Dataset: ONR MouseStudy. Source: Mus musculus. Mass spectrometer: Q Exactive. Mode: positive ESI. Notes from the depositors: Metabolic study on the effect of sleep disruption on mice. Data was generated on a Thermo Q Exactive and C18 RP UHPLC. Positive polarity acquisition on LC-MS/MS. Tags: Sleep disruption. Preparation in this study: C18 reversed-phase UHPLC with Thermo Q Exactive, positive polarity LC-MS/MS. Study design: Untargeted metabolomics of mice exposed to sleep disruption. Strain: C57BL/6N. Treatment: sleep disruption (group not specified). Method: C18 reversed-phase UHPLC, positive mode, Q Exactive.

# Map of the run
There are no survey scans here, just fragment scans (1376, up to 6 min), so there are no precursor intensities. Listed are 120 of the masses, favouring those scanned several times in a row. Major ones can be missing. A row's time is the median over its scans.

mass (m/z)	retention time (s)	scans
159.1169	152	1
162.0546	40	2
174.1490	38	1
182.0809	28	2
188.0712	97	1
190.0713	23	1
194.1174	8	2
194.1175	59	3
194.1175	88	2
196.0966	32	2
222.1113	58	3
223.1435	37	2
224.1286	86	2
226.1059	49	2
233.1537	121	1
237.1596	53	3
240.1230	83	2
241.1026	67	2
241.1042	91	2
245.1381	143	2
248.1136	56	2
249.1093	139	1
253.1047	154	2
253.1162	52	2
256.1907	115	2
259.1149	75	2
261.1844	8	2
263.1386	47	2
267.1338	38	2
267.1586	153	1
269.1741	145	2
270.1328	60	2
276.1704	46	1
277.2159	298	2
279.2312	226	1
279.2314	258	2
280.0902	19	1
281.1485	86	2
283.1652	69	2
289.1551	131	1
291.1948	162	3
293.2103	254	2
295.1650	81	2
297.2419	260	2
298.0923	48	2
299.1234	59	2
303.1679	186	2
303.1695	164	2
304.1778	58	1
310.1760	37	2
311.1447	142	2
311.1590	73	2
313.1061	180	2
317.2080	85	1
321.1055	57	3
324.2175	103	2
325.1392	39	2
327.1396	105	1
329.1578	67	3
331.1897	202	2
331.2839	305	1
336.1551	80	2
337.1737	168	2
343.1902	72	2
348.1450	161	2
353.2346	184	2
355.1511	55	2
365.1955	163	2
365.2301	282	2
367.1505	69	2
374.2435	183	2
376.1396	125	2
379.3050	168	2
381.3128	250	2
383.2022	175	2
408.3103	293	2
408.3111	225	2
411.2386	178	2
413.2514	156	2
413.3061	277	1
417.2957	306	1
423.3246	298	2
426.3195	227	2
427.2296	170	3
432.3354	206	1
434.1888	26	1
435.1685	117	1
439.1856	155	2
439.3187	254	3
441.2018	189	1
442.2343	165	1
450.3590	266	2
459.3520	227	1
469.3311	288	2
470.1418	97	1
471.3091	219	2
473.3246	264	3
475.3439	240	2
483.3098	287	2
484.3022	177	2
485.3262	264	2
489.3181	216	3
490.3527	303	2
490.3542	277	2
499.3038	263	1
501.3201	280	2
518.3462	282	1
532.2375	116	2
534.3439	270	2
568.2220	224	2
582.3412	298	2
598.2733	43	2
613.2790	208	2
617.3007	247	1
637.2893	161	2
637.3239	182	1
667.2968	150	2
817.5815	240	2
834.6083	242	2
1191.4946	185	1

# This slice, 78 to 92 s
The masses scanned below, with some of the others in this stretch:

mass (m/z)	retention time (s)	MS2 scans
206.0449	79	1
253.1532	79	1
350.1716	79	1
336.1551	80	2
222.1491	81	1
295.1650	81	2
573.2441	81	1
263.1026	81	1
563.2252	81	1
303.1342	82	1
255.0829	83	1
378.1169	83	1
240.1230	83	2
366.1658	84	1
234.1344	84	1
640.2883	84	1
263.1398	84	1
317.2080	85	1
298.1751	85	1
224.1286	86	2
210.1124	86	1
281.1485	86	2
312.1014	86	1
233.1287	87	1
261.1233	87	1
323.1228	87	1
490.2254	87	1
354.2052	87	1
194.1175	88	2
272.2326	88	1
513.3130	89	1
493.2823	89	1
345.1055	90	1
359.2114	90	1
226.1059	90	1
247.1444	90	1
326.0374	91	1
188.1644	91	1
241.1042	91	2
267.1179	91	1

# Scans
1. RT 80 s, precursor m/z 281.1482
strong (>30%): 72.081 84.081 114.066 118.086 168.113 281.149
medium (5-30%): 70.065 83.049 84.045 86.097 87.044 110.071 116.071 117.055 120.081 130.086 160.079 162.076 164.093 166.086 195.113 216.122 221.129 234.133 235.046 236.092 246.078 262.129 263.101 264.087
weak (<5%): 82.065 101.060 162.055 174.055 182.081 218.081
Tentative composition C14H21N2O4+. Estimated probability 0.74.
Ranked candidates for C14H20N2O4 [M+H]+: Val-Tyr, CC(C)C(N)C(=O)NC(Cc1ccc(O)cc1)C(=O)O (10%); other (90%)
Peak formulas, by exact mass: m/z 70.065 C4H8N+; m/z 72.081 C4H10N+; m/z 82.065 C5H8N+; m/z 83.049 C5H7O+; m/z 84.045 C4H6NO+; m/z 84.081 C5H10N+; m/z 86.097 C5H12N+; m/z 87.044 C4H7O2+; m/z 101.060 C5H9O2+; m/z 116.071 C5H10NO2+; m/z 117.055 C5H9O3+; m/z 118.086 C5H12NO2+; m/z 120.081 C8H10N+; m/z 130.086 C6H12NO2+; m/z 162.055 C9H8NO2+; m/z 162.076 C6H12NO4+; m/z 166.086 C9H12NO2+; m/z 182.081 C9H12NO3+ loss of C5H9NO; m/z 195.113 C10H15N2O2+ loss of C4H6O2; m/z 216.122 C10H18NO4+ loss of C4H3N; m/z 218.081 C12H12NO3+; m/z 221.129 C12H17N2O2+ loss of C2H4O2; m/z 236.092 C12H14NO4+ loss of C2H7N; m/z 281.149 precursor

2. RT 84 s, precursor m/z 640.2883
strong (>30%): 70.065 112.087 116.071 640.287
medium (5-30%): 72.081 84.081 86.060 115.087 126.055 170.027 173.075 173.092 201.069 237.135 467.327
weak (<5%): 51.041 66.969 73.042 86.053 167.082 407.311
By mass alone: 116.071 C5H10NO2+, 115.087 C5H11N2O+, 86.060 C4H8NO+, 84.081 C5H10N+, 72.081 C4H10N+, 70.065 C4H8N+. Possible markers: 70.065 (proline immonium). No confident formula. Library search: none.

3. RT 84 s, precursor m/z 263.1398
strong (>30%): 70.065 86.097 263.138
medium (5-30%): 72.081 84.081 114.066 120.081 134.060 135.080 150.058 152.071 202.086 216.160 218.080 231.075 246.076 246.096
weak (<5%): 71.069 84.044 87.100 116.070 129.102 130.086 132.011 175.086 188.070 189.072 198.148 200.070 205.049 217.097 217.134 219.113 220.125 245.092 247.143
Ion C14H19N2O3+, likely [M+H]+ of C14H18N2O3; structure open. Estimated probability 0.72.
Peak formulas, by exact mass: m/z 70.065 C4H8N+; m/z 72.081 C4H10N+; m/z 84.044 C4H6NO+; m/z 84.081 C5H10N+; m/z 86.097 C5H12N+; m/z 120.081 C8H10N+; m/z 129.102 C6H13N2O+; m/z 134.060 C8H8NO+; m/z 135.080 C9H11O+; m/z 152.071 C8H10NO2+; m/z 202.086 C12H12NO2+ loss of C2H7NO; m/z 218.080 C12H12NO3+ loss of C2H7N; m/z 263.138 precursor

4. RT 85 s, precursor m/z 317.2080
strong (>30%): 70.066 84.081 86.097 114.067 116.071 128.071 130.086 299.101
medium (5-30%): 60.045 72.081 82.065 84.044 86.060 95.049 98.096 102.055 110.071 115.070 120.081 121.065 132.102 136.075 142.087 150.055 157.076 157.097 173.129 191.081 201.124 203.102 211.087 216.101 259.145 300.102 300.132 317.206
By mass alone: 142.087 C7H12NO2+, 116.071 C5H10NO2+, 102.055 C4H8NO2+, 98.096 C6H12N+, 86.097 C5H12N+, 86.060 C4H8NO+, 84.081 C5H10N+, 84.044 C4H6NO+, 82.065 C5H8N+, 72.081 C4H10N+, 70.066 C4H8N+, 60.045 C2H6NO+. Possible markers: 86.097 (leucine or isoleucine immonium), 84.081 (lysine or pipecolate immonium), 70.066 (proline immonium). Formula candidates: C15H29N2O5+ 0.10. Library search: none.

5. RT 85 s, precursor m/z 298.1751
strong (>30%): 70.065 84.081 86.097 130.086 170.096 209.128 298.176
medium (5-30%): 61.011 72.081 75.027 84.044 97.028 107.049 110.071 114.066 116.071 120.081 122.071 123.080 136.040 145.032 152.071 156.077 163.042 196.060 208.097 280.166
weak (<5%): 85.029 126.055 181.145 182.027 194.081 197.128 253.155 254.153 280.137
Ion C14H24N3O4+, likely [M+H]+ of C14H23N3O4; structure open. Estimated probability 0.78.
Peak formulas, by exact mass: m/z 70.065 C4H8N+; m/z 72.081 C4H10N+; m/z 84.044 C4H6NO+; m/z 84.081 C5H10N+; m/z 85.029 C4H5O2+; m/z 86.097 C5H12N+; m/z 97.028 C5H5O2+; m/z 107.049 C7H7O+; m/z 110.071 C5H8N3+; m/z 114.066 C4H8N3O+; m/z 116.071 C5H10NO2+; m/z 120.081 C8H10N+; m/z 122.071 C6H8N3+; m/z 123.080 C8H11O+; m/z 126.055 C6H8NO2+; m/z 130.086 C6H12NO2+; m/z 136.040 C7H6NO2+; m/z 152.071 C8H10NO2+; m/z 156.077 C6H10N3O2+; m/z 170.096 C12H12N+; m/z 194.081 C10H12NO3+; m/z 196.060 C9H10NO4+; m/z 197.128 C10H17N2O2+; m/z 208.097 C11H14NO3+ loss of C3H10N2O; m/z 209.128 C11H17N2O2+ loss of C3H7NO2; m/z 253.155 C13H21N2O3+ loss of CH3NO; m/z 280.166 C14H22N3O3+ loss of H2O; m/z 298.176 precursor

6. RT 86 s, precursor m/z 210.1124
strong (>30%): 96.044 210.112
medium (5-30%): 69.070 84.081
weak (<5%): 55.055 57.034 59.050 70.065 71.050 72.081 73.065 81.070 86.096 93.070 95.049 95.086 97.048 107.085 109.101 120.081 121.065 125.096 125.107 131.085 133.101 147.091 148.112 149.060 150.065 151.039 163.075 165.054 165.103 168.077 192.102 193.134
Tentative composition C11H16NO3+. Estimated probability 0.58.
Ranked candidates for C11H15NO3 [M+H]+: 6-(4-oxo-1-pyridinyl)hexanoic acid, O=C(O)CCCCCn1ccc(=O)cc1 (11%); 6-pyridin-3-yloxyhexanoic acid, O=C(O)CCCCCOc1cccnc1 (5%); other (84%)
Peak formulas, by exact mass: m/z 69.070 C5H9+; m/z 70.065 C4H8N+; m/z 73.065 C4H9O+; m/z 84.081 C5H10N+; m/z 96.044 C5H6NO+; m/z 149.060 C9H9O2+ loss of C2H7NO; m/z 210.112 precursor

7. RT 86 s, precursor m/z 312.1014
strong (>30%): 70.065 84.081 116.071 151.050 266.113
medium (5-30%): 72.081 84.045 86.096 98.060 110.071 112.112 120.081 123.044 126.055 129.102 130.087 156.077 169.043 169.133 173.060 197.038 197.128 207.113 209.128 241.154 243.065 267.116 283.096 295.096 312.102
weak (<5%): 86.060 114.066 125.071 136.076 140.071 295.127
Tentative composition C13H18N3O4S+. Estimated probability 0.66.
Peak formulas, by exact mass: m/z 70.065 C4H8N+; m/z 72.081 C4H10N+; m/z 84.045 C4H6NO+; m/z 84.081 C5H10N+; m/z 86.096 C5H12N+; m/z 98.060 C5H8NO+; m/z 110.071 C5H8N3+; m/z 112.112 C7H14N+; m/z 114.066 C4H8N3O+; m/z 116.071 C5H10NO2+; m/z 120.081 C8H10N+; m/z 123.044 C7H7O2+; m/z 126.055 C6H8NO2+; m/z 129.102 C6H13N2O+; m/z 130.087 C6H12NO2+; m/z 151.050 C7H7N2O2+; m/z 156.077 C6H10N3O2+; m/z 169.043 C7H9N2OS+; m/z 173.060 C11H9O2+; m/z 197.038 C8H9N2O2S+; m/z 197.128 C10H17N2O2+; m/z 207.113 C11H15N2O2+; m/z 209.128 C11H17N2O2+; m/z 266.113 C12H16N3O4+ loss of CH2S; m/z 312.102 precursor

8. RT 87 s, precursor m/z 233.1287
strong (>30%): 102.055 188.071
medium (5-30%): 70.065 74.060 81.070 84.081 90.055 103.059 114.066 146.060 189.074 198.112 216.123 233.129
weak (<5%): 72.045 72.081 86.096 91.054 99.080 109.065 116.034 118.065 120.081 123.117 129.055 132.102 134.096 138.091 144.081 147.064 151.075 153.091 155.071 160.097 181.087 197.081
Likely 2-(dimethylamino)-3-(1H-indol-3-yl)propanoic acid, CN(C)C(Cc1c[nH]c2ccccc12)C(=O)O (C13H16N2O2, [M+H]+). Estimated probability 0.75.
Ranked candidates for C13H16N2O2 [M+H]+: 2-(dimethylamino)-3-(1H-indol-3-yl)propanoic acid, CN(C)C(Cc1c[nH]c2ccccc12)C(=O)O (75%); other (25%)
Peak formulas, by exact mass: m/z 70.065 C4H8N+; m/z 74.060 C3H8NO+; m/z 81.070 C6H9+; m/z 84.081 C5H10N+; m/z 86.096 C5H12N+; m/z 90.055 C3H8NO2+; m/z 102.055 C4H8NO2+ from *C(C(=O)O)N(C)C; m/z 109.065 C7H9O+; m/z 144.081 C10H10N+ loss of C3H7NO2; m/z 146.060 C9H8NO+ loss of C4H9NO; m/z 188.071 C11H10NO2+ loss of C2H7N; m/z 233.129 precursor

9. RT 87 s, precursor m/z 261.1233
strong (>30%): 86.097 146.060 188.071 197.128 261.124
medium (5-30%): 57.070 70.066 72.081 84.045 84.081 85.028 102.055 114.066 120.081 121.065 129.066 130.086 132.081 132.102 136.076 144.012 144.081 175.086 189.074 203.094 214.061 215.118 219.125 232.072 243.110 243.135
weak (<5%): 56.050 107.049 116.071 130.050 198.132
[M+H]+ of C14H16N2O3; a weak lead is 3-(1H-indol-3-yl)-2-(2-oxopropylamino)propanoic acid, CC(=O)CNC(Cc1c[nH]c2ccccc12)C(=O)O or something close to it. Estimated probability 0.51.
Ranked candidates for C14H16N2O3 [M+H]+: 3-(1H-indol-3-yl)-2-(2-oxopropylamino)propanoic acid, CC(=O)CNC(Cc1c[nH]c2ccccc12)C(=O)O (33%); other (67%)
Peak formulas, by exact mass: m/z 56.050 C3H6N+; m/z 57.070 C4H9+; m/z 70.066 C4H8N+; m/z 72.081 C4H10N+; m/z 84.045 C4H6NO+; m/z 84.081 C5H10N+; m/z 85.028 C4H5O2+; m/z 86.097 C5H12N+; m/z 102.055 C4H8NO2+; m/z 107.049 C7H7O+; m/z 116.071 C5H10NO2+; m/z 120.081 C8H10N+; m/z 121.065 C8H9O+; m/z 129.066 C5H9N2O2+; m/z 130.050 C5H8NO3+; m/z 130.086 C6H12NO2+; m/z 132.081 C9H10N+; m/z 136.076 C8H10NO+; m/z 144.081 C10H10N+; m/z 146.060 C9H8NO+; m/z 175.086 C10H11N2O+ loss of C4H6O2; m/z 188.071 C11H10NO2+ loss of C3H7NO; m/z 215.118 C13H15N2O+ loss of CH2O2; m/z 261.124 precursor

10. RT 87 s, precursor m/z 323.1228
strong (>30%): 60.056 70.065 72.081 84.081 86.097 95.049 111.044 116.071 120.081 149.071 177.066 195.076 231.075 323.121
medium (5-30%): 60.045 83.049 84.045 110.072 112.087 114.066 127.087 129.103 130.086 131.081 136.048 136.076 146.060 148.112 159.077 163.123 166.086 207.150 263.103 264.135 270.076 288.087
Precursor loses H2O + NH3 to 288.087, C2H4O2 to 263.103, C6H10O4 to 177.066. Formula candidates: C15H19N2O6+ 0.81. If right, neutral C15H18N2O6, [M+H]+. Under C15H19N2O6+: fragments: 288.087 C15H14NO5+, 270.076 C15H12NO4+, 263.103 C13H15N2O4+, 207.150 C12H19N2O+, 195.076 C9H11N2O3+, 177.066 C9H9N2O2+, 166.086 C9H12NO2+, 163.123 C10H15N2+, 159.077 C6H11N2O3+, 149.071 C8H9N2O+, 148.112 C10H14N+, 146.060 C9H8NO+, 136.076 C8H10NO+, 131.081 C5H11N2O2+, 130.086 C6H12NO2+, 129.103 C6H13N2O+, 127.087 C6H11N2O+, 120.081 C8H10N+, 116.071 C5H10NO2+, 111.044 C6H7O2+, 95.049 C6H7O+, 86.097 C5H12N+, 84.081 C5H10N+, 84.045 C4H6NO+, 83.049 C5H7O+, 72.081 C4H10N+, 70.065 C4H8N+, 60.045 C2H6NO+. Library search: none.

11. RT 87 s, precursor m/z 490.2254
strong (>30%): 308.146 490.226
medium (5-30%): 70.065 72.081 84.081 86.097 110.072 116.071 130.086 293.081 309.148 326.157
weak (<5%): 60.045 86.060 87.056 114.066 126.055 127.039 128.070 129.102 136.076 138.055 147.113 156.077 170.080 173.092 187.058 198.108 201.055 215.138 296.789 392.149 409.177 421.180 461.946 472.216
By mass alone: 138.055 C7H8NO2+, 116.071 C5H10NO2+, 86.097 C5H12N+, 86.060 C4H8NO+, 84.081 C5H10N+, 72.081 C4H10N+, 70.065 C4H8N+. Possible markers: 86.097 (leucine or isoleucine immonium), 84.081 (lysine or pipecolate immonium), 70.065 (proline immonium). No confident formula. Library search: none.

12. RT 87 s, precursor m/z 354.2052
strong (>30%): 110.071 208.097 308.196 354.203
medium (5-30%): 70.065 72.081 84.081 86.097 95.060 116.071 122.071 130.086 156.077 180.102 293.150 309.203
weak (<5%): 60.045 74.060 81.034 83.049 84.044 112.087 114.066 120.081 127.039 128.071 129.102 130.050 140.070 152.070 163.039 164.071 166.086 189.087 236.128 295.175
Ion C17H28N3O5+, likely [M+H]+ of C17H27N3O5; structure open. Estimated probability 0.72.
Peak formulas, by exact mass: m/z 60.045 C2H6NO+; m/z 70.065 C4H8N+; m/z 72.081 C4H10N+; m/z 74.060 C3H8NO+; m/z 81.034 C5H5O+; m/z 83.049 C5H7O+; m/z 84.044 C4H6NO+; m/z 84.081 C5H10N+; m/z 86.097 C5H12N+; m/z 95.060 C5H7N2+; m/z 110.071 C5H8N3+; m/z 112.087 C5H10N3+; m/z 114.066 C4H8N3O+; m/z 116.071 C5H10NO2+; m/z 120.081 C8H10N+; m/z 122.071 C6H8N3+; m/z 127.039 C6H7O3+; m/z 128.071 C6H10NO2+; m/z 129.102 C6H13N2O+; m/z 130.050 C5H8NO3+; m/z 130.086 C6H12NO2+; m/z 140.070 C7H10NO2+; m/z 152.070 C8H10NO2+; m/z 156.077 C6H10N3O2+; m/z 163.039 C9H7O3+; m/z 164.071 C9H10NO2+; m/z 166.086 C9H12NO2+; m/z 180.102 C10H14NO2+; m/z 189.087 C7H13N2O4+; m/z 208.097 C11H14NO3+; m/z 236.128 C13H18NO3+; m/z 293.150 C15H21N2O4+ loss of C2H7NO; m/z 308.196 C16H26N3O3+ loss of CH2O2; m/z 354.203 precursor

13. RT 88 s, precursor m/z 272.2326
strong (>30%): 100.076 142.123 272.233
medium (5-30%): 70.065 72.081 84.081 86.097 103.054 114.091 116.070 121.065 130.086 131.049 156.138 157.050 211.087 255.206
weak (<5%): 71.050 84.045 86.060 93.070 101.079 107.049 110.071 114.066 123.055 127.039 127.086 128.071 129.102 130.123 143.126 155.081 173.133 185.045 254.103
Ion C14H30N3O2+, likely [M+H]+ of C14H29N3O2; structure open. Estimated probability 0.87.
Peak formulas, by exact mass: m/z 70.065 C4H8N+; m/z 71.050 C4H7O+; m/z 72.081 C4H10N+; m/z 84.045 C4H6NO+; m/z 84.081 C5H10N+; m/z 86.097 C5H12N+; m/z 100.076 C5H10NO+; m/z 103.054 C8H7+; m/z 110.071 C5H8N3+; m/z 114.066 C4H8N3O+; m/z 114.091 C6H12NO+; m/z 116.070 C5H10NO2+; m/z 121.065 C8H9O+; m/z 123.055 C6H7N2O+; m/z 127.086 C6H11N2O+; m/z 128.071 C6H10NO2+; m/z 129.102 C6H13N2O+; m/z 130.086 C6H12NO2+; m/z 131.049 C9H7O+; m/z 142.123 C8H16NO+; m/z 156.138 C9H18NO+; m/z 255.206 C14H27N2O2+ loss of NH3; m/z 272.233 precursor

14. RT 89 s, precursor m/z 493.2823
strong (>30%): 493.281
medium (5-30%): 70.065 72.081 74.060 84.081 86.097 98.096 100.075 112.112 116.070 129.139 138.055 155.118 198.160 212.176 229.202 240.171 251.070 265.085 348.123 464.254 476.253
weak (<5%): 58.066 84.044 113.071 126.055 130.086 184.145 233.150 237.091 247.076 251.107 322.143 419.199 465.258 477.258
[M+H]+ of C28H36N4O4; a weak lead is O=C1CC2NCCCNCCCCN(CCCN1)C(=O)C1c3c(cccc32)OC1c1ccc(O)cc1 or something close to it. Estimated probability 0.51.
Peak formulas, by exact mass: m/z 58.066 C3H8N+; m/z 70.065 C4H8N+; m/z 72.081 C4H10N+; m/z 74.060 C3H8NO+; m/z 84.044 C4H6NO+; m/z 84.081 C5H10N+; m/z 86.097 C5H12N+; m/z 98.096 C6H12N+; m/z 100.075 C5H10NO+; m/z 112.112 C7H14N+; m/z 113.071 C5H9N2O+; m/z 116.070 C5H10NO2+; m/z 126.055 C6H8NO2+; m/z 129.139 C7H17N2+; m/z 130.086 C6H12NO2+; m/z 138.055 C7H8NO2+; m/z 155.118 C8H15N2O+; m/z 184.145 C9H18N3O+; m/z 198.160 C10H20N3O+; m/z 212.176 C11H22N3O+; m/z 229.202 C11H25N4O+; m/z 233.150 C10H21N2O4+; m/z 237.091 C16H13O2+; m/z 240.171 C12H22N3O2+; m/z 247.076 C17H11O2+; m/z 251.070 C16H11O3+; m/z 251.107 C17H15O2+; m/z 265.085 C17H13O3+; m/z 322.143 C20H20NO3+; m/z 348.123 C21H18NO4+; m/z 419.199 C25H27N2O4+ loss of C3H10N2; m/z 464.254 C27H34N3O4+ loss of CH3N; m/z 476.253 C28H34N3O4+ loss of NH3; m/z 493.281 precursor

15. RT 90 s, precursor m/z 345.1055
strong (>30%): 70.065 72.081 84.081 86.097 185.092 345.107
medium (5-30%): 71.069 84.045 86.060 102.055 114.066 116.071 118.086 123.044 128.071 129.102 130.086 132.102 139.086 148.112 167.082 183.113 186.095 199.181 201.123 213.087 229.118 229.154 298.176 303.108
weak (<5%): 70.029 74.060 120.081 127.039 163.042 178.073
Tentative composition C15H18N2NaO6+. This ion alone may not settle the call. Estimated probability 0.84.
Peak formulas, by exact mass: m/z 70.029 C3H4NO+; m/z 70.065 C4H8N+; m/z 72.081 C4H10N+; m/z 84.045 C4H6NO+; m/z 84.081 C5H10N+; m/z 86.060 C4H8NO+; m/z 86.097 C5H12N+; m/z 102.055 C4H8NO2+; m/z 116.071 C5H10NO2+; m/z 118.086 C5H12NO2+; m/z 120.081 C8H10N+; m/z 123.044 C7H7O2+; m/z 127.039 C6H7O3+; m/z 128.071 C6H10NO2+; m/z 129.102 C6H13N2O+; m/z 130.086 C6H12NO2+; m/z 132.102 C6H14NO2+; m/z 139.086 C7H11N2O+; m/z 148.112 C10H14N+; m/z 167.082 C8H11N2O2+; m/z 183.113 C9H15N2O2+; m/z 185.092 C8H13N2O3+; m/z 345.107 precursor

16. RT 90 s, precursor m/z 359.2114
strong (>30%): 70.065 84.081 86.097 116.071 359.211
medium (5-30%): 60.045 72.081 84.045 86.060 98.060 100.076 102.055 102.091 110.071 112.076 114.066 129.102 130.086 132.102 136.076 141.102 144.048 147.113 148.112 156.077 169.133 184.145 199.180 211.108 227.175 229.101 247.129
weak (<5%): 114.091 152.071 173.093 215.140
Tentative composition C16H31N4O3S+. Estimated probability 0.64.
Peak formulas, by exact mass: m/z 60.045 C2H6NO+; m/z 70.065 C4H8N+; m/z 72.081 C4H10N+; m/z 84.045 C4H6NO+; m/z 84.081 C5H10N+; m/z 86.060 C4H8NO+; m/z 86.097 C5H12N+; m/z 98.060 C5H8NO+; m/z 100.076 C5H10NO+; m/z 102.055 C4H8NO2+; m/z 102.091 C5H12NO+; m/z 110.071 C5H8N3+; m/z 112.076 C6H10NO+; m/z 114.066 C4H8N3O+; m/z 116.071 C5H10NO2+; m/z 129.102 C6H13N2O+; m/z 130.086 C6H12NO2+; m/z 132.102 C6H14NO2+; m/z 136.076 C8H10NO+; m/z 141.102 C7H13N2O+; m/z 144.048 C6H10NOS+; m/z 147.113 C6H15N2O2+; m/z 148.112 C10H14N+; m/z 152.071 C8H10NO2+; m/z 156.077 C6H10N3O2+; m/z 169.133 C9H17N2O+; m/z 184.145 C9H18N3O+; m/z 199.180 C11H23N2O+; m/z 211.108 C10H15N2O3+; m/z 227.175 C12H23N2O2+; m/z 229.101 C10H17N2O2S+; m/z 359.211 precursor

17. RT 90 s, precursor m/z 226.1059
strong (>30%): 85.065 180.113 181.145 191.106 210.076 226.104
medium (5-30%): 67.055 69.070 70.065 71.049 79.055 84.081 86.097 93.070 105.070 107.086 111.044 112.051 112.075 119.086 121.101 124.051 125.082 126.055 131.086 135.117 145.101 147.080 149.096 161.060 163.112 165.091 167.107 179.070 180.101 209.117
Tentative composition C11H16NO4+. A better scan would help confirm this.

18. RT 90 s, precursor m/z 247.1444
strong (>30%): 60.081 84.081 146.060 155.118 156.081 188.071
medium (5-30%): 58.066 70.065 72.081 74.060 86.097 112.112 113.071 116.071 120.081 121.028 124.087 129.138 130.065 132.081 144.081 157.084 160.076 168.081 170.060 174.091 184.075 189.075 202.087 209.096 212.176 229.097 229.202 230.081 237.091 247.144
Tentative composition C14H19N2O2+. A better scan would help confirm this. Estimated probability 0.82.
Peak formulas, by exact mass: m/z 58.066 C3H8N+; m/z 60.081 C3H10N+; m/z 70.065 C4H8N+; m/z 72.081 C4H10N+; m/z 74.060 C3H8NO+; m/z 84.081 C5H10N+; m/z 86.097 C5H12N+; m/z 112.112 C7H14N+; m/z 113.071 C5H9N2O+; m/z 116.071 C5H10NO2+; m/z 120.081 C8H10N+; m/z 121.028 C7H5O2+; m/z 130.065 C9H8N+; m/z 132.081 C9H10N+; m/z 144.081 C10H10N+; m/z 146.060 C9H8NO+; m/z 155.118 C8H15N2O+ loss of C6H4O; m/z 156.081 C11H10N+ loss of C3H9NO2; m/z 160.076 C10H10NO+ loss of C4H9NO; m/z 168.081 C12H10N+; m/z 170.060 C11H8NO+; m/z 174.091 C11H12NO+ loss of C3H7NO; m/z 184.075 C12H10NO+; m/z 188.071 C11H10NO2+ loss of C3H9N; m/z 202.087 C12H12NO2+ loss of C2H7N; m/z 247.144 precursor

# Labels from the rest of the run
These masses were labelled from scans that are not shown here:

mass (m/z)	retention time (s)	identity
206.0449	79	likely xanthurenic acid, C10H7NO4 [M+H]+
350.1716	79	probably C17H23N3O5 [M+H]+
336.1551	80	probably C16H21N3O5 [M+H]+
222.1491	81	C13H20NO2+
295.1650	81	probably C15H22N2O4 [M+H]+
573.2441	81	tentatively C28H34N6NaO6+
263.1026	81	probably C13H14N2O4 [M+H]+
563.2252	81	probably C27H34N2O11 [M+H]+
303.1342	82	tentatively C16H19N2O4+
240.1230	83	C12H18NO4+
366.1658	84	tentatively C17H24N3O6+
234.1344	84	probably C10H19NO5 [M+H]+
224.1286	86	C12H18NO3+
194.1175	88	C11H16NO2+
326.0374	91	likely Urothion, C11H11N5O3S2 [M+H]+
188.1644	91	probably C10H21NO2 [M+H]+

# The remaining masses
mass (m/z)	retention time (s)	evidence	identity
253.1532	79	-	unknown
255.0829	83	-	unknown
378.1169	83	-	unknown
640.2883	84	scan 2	unknown
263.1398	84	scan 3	probably C14H18N2O3 [M+H]+
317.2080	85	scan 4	unknown
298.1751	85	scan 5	probably C14H23N3O4 [M+H]+
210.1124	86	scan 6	tentatively C11H16NO3+
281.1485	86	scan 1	tentatively C14H21N2O4+
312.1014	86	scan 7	tentatively C13H18N3O4S+
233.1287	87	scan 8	likely 2-(dimethylamino)-3-(1H-indol-3-yl)propanoic acid, C13H16N2O2 [M+H]+
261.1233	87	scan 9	tentatively 3-(1H-indol-3-yl)-2-(2-oxopropylamino)propanoic acid or an isomer, C14H16N2O3 [M+H]+
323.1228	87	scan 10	unknown
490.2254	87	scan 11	unknown
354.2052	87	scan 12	probably C17H27N3O5 [M+H]+
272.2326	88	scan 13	probably C14H29N3O2 [M+H]+
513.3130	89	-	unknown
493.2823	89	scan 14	tentatively O=C1CC2NCCCNCCCCN(CCCN1)C(=O)C1c3c(cccc32)OC1c1ccc(O)cc1 or an isomer, C28H36N4O4 [M+H]+
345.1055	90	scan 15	tentatively C15H18N2NaO6+
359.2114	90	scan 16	tentatively C16H31N4O3S+
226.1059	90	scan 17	tentatively C11H16NO4+
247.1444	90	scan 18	tentatively C14H19N2O2+
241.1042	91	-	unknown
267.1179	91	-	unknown